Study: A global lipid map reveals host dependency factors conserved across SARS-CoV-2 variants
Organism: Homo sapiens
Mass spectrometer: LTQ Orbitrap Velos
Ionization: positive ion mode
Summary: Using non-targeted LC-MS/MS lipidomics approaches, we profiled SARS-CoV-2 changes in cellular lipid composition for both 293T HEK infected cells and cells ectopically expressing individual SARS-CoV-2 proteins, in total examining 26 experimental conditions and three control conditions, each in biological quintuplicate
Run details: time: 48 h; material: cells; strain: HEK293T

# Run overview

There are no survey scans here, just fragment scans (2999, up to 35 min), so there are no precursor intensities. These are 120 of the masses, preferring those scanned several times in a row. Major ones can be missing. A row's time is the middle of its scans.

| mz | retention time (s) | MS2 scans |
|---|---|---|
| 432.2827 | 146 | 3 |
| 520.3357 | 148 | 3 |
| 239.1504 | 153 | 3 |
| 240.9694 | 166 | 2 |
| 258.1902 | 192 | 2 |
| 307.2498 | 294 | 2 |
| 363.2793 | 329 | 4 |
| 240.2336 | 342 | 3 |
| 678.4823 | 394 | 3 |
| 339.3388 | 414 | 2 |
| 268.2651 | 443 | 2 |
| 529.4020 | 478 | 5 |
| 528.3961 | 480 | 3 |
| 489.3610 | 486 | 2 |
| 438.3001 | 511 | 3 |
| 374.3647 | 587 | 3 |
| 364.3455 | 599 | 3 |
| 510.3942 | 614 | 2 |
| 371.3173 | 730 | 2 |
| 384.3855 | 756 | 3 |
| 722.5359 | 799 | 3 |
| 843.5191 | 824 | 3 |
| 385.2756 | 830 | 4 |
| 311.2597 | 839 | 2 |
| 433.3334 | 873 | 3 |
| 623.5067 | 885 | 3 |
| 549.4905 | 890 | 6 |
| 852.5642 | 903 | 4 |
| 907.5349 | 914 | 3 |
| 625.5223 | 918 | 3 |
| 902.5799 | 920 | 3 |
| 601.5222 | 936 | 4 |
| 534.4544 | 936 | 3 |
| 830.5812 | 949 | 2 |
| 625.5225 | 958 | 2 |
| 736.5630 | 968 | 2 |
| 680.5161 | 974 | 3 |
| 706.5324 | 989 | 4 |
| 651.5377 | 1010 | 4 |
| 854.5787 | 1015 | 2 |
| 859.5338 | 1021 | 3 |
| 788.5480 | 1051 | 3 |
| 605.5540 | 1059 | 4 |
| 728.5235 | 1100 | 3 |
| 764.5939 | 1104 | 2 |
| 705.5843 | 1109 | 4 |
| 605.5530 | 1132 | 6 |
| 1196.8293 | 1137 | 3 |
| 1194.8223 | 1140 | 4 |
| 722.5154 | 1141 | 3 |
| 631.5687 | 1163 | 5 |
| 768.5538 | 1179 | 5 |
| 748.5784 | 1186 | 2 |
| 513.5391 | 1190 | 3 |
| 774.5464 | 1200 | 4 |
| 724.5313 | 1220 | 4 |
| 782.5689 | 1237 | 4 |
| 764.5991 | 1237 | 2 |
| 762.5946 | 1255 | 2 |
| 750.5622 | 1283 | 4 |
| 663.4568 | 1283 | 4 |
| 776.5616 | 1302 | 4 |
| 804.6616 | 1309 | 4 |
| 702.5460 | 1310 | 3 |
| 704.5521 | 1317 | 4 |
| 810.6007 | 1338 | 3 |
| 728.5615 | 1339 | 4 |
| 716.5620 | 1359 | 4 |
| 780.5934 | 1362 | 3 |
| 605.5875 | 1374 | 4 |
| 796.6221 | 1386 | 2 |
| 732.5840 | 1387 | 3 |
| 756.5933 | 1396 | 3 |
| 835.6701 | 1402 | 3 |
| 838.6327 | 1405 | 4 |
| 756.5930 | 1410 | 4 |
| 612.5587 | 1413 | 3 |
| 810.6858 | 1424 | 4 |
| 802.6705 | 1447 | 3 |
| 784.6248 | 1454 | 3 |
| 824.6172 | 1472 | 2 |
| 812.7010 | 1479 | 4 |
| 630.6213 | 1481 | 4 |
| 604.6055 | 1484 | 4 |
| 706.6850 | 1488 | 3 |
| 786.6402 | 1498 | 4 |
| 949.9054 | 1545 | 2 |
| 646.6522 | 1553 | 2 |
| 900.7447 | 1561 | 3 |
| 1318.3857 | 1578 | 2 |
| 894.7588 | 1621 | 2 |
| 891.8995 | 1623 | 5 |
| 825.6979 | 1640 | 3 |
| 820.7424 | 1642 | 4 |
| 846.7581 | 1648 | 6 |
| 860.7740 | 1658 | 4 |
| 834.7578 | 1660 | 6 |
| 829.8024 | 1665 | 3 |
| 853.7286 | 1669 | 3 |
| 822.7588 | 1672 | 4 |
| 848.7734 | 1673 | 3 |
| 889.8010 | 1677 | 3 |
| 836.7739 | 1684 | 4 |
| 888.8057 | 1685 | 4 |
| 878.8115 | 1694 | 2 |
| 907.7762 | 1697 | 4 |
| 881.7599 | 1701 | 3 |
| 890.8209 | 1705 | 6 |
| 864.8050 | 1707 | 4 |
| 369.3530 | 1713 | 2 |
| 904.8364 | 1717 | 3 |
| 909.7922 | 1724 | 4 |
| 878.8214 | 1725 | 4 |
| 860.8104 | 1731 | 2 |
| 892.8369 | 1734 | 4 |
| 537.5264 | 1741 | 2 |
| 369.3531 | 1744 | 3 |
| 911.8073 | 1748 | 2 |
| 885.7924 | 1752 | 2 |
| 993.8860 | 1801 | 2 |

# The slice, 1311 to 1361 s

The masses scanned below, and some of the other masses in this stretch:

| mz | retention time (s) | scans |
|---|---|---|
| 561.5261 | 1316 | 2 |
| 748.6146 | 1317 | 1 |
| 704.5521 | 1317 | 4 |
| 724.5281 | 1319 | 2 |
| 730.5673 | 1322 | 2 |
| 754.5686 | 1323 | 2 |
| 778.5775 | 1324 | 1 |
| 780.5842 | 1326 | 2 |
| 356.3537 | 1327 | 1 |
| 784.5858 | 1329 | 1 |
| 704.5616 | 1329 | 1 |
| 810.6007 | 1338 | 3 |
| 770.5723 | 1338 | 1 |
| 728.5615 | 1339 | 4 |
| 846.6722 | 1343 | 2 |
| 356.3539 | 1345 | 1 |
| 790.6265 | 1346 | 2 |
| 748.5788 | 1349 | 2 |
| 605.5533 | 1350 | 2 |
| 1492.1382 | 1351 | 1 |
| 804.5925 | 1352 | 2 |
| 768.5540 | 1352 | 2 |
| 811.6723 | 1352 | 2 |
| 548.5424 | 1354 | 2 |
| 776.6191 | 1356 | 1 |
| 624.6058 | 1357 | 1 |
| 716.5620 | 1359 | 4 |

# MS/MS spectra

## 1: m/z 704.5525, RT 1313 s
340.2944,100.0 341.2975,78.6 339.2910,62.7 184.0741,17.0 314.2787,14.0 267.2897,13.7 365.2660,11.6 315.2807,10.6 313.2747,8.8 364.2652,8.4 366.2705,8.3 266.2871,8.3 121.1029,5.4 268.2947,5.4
Best ion formula, uncertain: C39H77NO7P+. What was isolated is the M+2 isotope of that ion. Confidence 0.61.

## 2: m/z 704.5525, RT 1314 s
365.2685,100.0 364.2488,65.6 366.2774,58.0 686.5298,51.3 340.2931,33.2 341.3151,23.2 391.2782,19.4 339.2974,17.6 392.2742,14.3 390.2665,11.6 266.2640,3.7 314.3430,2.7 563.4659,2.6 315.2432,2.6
Best ion formula, uncertain: C39H77NO7P+. What was isolated is the M+2 isotope of that ion.

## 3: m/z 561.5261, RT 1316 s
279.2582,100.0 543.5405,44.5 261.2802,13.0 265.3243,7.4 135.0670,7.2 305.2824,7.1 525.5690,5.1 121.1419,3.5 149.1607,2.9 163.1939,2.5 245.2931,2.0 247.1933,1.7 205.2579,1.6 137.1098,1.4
Best ion formula, uncertain: C37H69O3+. A better scan would help confirm this. Some main peaks are unassigned, so the spectrum may be mixed.

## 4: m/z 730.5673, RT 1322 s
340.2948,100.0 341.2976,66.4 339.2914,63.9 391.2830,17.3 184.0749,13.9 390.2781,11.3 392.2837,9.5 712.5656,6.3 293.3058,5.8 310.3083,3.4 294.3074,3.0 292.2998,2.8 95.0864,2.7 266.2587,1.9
Best ion formula, uncertain: C41H79NO7P+. What was isolated is the M+2 isotope of that ion. Confidence 0.59.

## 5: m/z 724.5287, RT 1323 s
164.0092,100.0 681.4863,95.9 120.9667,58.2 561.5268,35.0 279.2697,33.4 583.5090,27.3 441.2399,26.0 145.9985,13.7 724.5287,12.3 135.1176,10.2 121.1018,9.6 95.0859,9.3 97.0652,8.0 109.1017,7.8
Assigned product ions: 681.4863 C37H71NaO7P+, 164.0092 C2H8NNaO4P+. Ion C39H76NNaO7P+, likely [M+Na]+ of C39H76NO7P; structure open. Confidence 0.95. Likely class: Glycerophospholipids.

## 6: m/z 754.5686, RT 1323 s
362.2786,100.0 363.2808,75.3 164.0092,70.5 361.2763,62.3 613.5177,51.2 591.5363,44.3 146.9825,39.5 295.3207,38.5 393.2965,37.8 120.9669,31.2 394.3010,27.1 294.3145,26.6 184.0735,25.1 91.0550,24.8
Small ions: 91.0550 C7H7+. Often a marker: 91.0550 (benzyl or tropylium); isomers are possible.

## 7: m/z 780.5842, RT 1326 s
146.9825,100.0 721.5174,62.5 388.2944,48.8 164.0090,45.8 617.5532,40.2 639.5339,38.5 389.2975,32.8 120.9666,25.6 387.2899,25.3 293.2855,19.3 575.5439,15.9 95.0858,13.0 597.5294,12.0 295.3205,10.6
Best ion formula, uncertain: C45H81NO7P+. What was isolated is the M+2 isotope of that ion. Confidence 0.54.

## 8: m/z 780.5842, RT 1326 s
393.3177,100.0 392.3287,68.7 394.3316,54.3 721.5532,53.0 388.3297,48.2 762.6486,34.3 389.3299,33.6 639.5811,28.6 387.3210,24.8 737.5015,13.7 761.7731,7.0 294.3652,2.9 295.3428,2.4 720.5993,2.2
Best ion formula, uncertain: C45H81NO7P+. What was isolated is the M+2 isotope of that ion.

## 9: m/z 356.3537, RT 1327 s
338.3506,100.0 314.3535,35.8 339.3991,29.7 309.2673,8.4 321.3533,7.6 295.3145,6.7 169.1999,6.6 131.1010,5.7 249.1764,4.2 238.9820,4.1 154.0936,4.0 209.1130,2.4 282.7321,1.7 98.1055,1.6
Best ion formula, uncertain: C22H46NO2+. Some main peaks are unassigned, so the spectrum may be mixed.

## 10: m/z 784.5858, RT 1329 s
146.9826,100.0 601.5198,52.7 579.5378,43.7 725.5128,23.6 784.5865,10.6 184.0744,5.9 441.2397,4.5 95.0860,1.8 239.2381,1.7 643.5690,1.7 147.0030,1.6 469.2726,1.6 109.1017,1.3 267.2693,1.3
Fragment formulas: 725.5128 C39H75NaO8P+, 579.5378 C37H71O4+, 441.2397 C21H39NaO6P+, 146.9826 C2H5NaO4P+. Best ion formula, uncertain: C42H84NNaO8P+. Confidence 0.63. Likely class: Glycerophospholipids.

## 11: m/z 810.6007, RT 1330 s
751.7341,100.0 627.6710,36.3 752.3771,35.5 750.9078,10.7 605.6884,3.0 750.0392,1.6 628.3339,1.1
Best ion formula, uncertain: C44H86NNaO8P+. A better scan would help confirm this. Some main peaks are unassigned, so the spectrum may be mixed.

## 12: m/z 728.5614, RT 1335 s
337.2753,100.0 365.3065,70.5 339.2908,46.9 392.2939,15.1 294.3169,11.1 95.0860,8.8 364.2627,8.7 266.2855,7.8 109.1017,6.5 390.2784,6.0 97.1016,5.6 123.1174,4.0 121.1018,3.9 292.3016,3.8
Assigned ions: 365.3065 C23H41O3+, 337.2753 C21H37O3+. Ion C41H79NO7P+, likely [M+H]+ of C41H78NO7P; structure open. Confidence 0.99. Likely class: Glycerophospholipids.

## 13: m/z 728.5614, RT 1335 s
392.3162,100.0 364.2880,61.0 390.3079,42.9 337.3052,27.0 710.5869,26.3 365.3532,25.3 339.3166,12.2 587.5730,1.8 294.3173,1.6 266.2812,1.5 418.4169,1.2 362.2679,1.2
Best ion formula, uncertain: C41H79NO7P+. A better scan would help confirm this.

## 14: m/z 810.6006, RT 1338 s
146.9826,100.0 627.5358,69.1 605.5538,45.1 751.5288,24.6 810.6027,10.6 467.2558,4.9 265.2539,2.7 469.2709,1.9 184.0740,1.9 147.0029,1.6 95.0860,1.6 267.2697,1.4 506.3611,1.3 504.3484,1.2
Best ion formula, uncertain: C44H86NNaO8P+. A better scan would help confirm this. Confidence 0.84.

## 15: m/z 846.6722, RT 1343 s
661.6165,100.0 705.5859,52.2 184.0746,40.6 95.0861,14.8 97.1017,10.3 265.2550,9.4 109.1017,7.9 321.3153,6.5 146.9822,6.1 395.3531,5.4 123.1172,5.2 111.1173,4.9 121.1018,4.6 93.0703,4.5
Small ions: 123.1172 C9H15+, 109.1017 C8H13+, 97.1017 C7H13+, 95.0861 C7H11+.

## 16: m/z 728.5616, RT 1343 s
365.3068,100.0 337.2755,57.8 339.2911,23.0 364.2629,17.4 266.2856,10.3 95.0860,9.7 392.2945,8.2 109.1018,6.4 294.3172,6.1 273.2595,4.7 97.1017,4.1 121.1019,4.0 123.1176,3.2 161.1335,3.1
Assigned product ions: 365.3068 C23H41O3+, 364.2629 C18H39NO4P+, 339.2911 C21H39O3+, 337.2755 C21H37O3+, 266.2856 C18H36N+, 95.0860 C7H11+. Ion C41H79NO7P+, likely [M+H]+ of C41H78NO7P; structure open. Confidence 1.00. Likely class: Glycerophospholipids.

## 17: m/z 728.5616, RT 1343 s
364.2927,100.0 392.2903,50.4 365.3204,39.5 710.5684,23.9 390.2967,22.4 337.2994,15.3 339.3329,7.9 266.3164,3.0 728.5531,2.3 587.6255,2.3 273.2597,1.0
The ion is C41H79NO7P+. A better scan would help confirm this.

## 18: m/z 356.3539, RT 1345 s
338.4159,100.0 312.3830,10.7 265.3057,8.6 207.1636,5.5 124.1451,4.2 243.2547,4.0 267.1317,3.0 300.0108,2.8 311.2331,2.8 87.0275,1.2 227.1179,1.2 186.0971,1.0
The ion is C22H46NO2+. Some main peaks are unassigned, so the spectrum may be mixed.

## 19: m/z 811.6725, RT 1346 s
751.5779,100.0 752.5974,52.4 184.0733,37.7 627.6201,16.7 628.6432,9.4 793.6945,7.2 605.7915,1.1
The ion is C47H92N2O6P+. Confidence 0.95. Likely class: Sphingolipids. A better scan would help confirm this.

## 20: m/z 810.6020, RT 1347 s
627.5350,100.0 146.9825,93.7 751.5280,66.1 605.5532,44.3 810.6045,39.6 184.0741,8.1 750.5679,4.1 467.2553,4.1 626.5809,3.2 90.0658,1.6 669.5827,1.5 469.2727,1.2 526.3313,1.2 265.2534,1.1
Likely the lipid PC 36:1 (C44H86NO8P, [M+Na]+). A better scan would help confirm this. Confidence 0.76.

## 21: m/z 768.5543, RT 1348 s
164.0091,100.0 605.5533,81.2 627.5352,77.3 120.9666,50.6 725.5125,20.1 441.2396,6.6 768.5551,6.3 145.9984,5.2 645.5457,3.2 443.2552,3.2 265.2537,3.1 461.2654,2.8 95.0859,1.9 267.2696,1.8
Assigned ions: 627.5352 C39H72NaO4+, 164.0091 C2H8NNaO4P+. Lipid PE 36:1 (C41H80NO8P, [M+Na]+); chains and positions are not fixed. Confidence 0.97.

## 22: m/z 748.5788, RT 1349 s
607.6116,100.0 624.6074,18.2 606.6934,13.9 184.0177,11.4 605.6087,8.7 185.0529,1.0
Best ion formula, uncertain: C41H81NO8P+. What was isolated is the M+2 isotope of that ion.

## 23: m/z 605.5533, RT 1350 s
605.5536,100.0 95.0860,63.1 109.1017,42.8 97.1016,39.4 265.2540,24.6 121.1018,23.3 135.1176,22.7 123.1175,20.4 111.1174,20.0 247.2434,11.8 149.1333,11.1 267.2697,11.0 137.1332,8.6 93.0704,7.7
Fragment formulas: 265.2540 C18H33O+, 109.1017 C8H13+, 97.1016 C7H13+, 95.0860 C7H11+. The ion is C39H73O4+. Confidence 0.96. Likely class: Glycerolipids.

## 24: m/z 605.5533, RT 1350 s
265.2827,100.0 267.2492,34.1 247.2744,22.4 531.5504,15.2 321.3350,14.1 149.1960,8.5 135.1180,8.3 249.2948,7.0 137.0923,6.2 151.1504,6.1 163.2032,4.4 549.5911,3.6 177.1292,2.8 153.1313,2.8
Best ion formula, uncertain: C39H73O4+. Some main peaks are unassigned, so the spectrum may be mixed.

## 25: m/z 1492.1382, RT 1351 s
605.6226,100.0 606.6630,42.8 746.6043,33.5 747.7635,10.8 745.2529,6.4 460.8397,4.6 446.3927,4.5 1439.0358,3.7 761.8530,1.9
Best ion formula, uncertain: C82H161N2O16P2+. This ion alone may not settle the call. Some main peaks are unassigned, so the spectrum may be mixed.

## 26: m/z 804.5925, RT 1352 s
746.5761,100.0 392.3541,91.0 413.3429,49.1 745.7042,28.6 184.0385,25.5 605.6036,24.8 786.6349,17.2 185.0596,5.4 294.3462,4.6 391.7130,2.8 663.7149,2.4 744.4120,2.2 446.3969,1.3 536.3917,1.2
The ion is C47H83NO7P+. Confidence 0.96. Likely class: Glycerophospholipids. A better scan would help confirm this.

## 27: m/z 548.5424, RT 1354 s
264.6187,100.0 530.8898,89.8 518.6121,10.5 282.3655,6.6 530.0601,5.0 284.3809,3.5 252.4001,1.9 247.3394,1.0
The ion is C36H70NO2+. A better scan would help confirm this. Some main peaks are unassigned, so the spectrum may be mixed.

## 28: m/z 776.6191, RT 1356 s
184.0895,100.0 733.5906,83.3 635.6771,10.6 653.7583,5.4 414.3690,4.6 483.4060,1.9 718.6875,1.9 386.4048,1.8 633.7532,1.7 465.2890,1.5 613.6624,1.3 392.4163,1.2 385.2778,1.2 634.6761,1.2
Likely the lipid PE 38:0 (C43H86NO8P, [M+H]+). A better scan would help confirm this. Confidence 0.72.

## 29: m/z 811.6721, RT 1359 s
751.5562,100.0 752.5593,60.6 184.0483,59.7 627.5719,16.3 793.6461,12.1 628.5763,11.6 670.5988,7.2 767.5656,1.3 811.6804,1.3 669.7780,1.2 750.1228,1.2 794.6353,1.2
Best ion formula, uncertain: C47H92N2O6P+. A better scan would help confirm this. Some main peaks are unassigned, so the spectrum may be mixed.

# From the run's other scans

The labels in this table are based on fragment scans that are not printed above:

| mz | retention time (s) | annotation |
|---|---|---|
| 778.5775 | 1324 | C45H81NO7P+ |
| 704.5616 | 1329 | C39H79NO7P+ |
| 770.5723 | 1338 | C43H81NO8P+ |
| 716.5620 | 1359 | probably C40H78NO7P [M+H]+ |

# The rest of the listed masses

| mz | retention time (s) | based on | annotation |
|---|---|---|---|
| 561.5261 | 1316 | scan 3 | tentatively C37H69O3+ (the spectrum may be mixed) |
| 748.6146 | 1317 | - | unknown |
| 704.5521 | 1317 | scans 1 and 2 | perhaps an isotope peak of C39H77NO7P+ |
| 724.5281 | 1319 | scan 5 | probably C39H76NO7P [M+Na]+ |
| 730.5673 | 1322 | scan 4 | perhaps an isotope peak of C41H79NO7P+ |
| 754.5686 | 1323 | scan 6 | unknown |
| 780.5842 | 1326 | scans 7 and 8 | perhaps an isotope peak of C45H81NO7P+ |
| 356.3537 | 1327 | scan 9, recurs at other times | tentatively C22H46NO2+ (the spectrum may be mixed) (perhaps background, or a peak's tail) |
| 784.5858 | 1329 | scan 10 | tentatively C42H84NNaO8P+ |
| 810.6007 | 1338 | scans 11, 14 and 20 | likely PC 36:1, C44H86NO8P [M+Na]+ |
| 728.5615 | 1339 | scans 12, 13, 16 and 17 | probably C41H78NO7P [M+H]+ |
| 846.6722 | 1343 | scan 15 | unknown |
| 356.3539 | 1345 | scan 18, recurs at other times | probably C22H46NO2+ (the spectrum may be mixed) (perhaps background, or a peak's tail) |
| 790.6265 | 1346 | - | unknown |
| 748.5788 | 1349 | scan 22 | perhaps an isotope peak of C41H81NO8P+ |
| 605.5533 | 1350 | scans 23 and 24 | C39H73O4+ |
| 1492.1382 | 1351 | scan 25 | tentatively C82H161N2O16P2+ (the spectrum may be mixed) |
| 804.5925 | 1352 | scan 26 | probably C47H83NO7P+ |
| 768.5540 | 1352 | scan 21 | PE 36:1, C41H80NO8P [M+Na]+ |
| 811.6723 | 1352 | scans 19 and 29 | probably C47H92N2O6P+ |
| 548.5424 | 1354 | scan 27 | probably C36H70NO2+ (the spectrum may be mixed) |
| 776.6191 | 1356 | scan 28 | likely PE 38:0, C43H86NO8P [M+H]+ |
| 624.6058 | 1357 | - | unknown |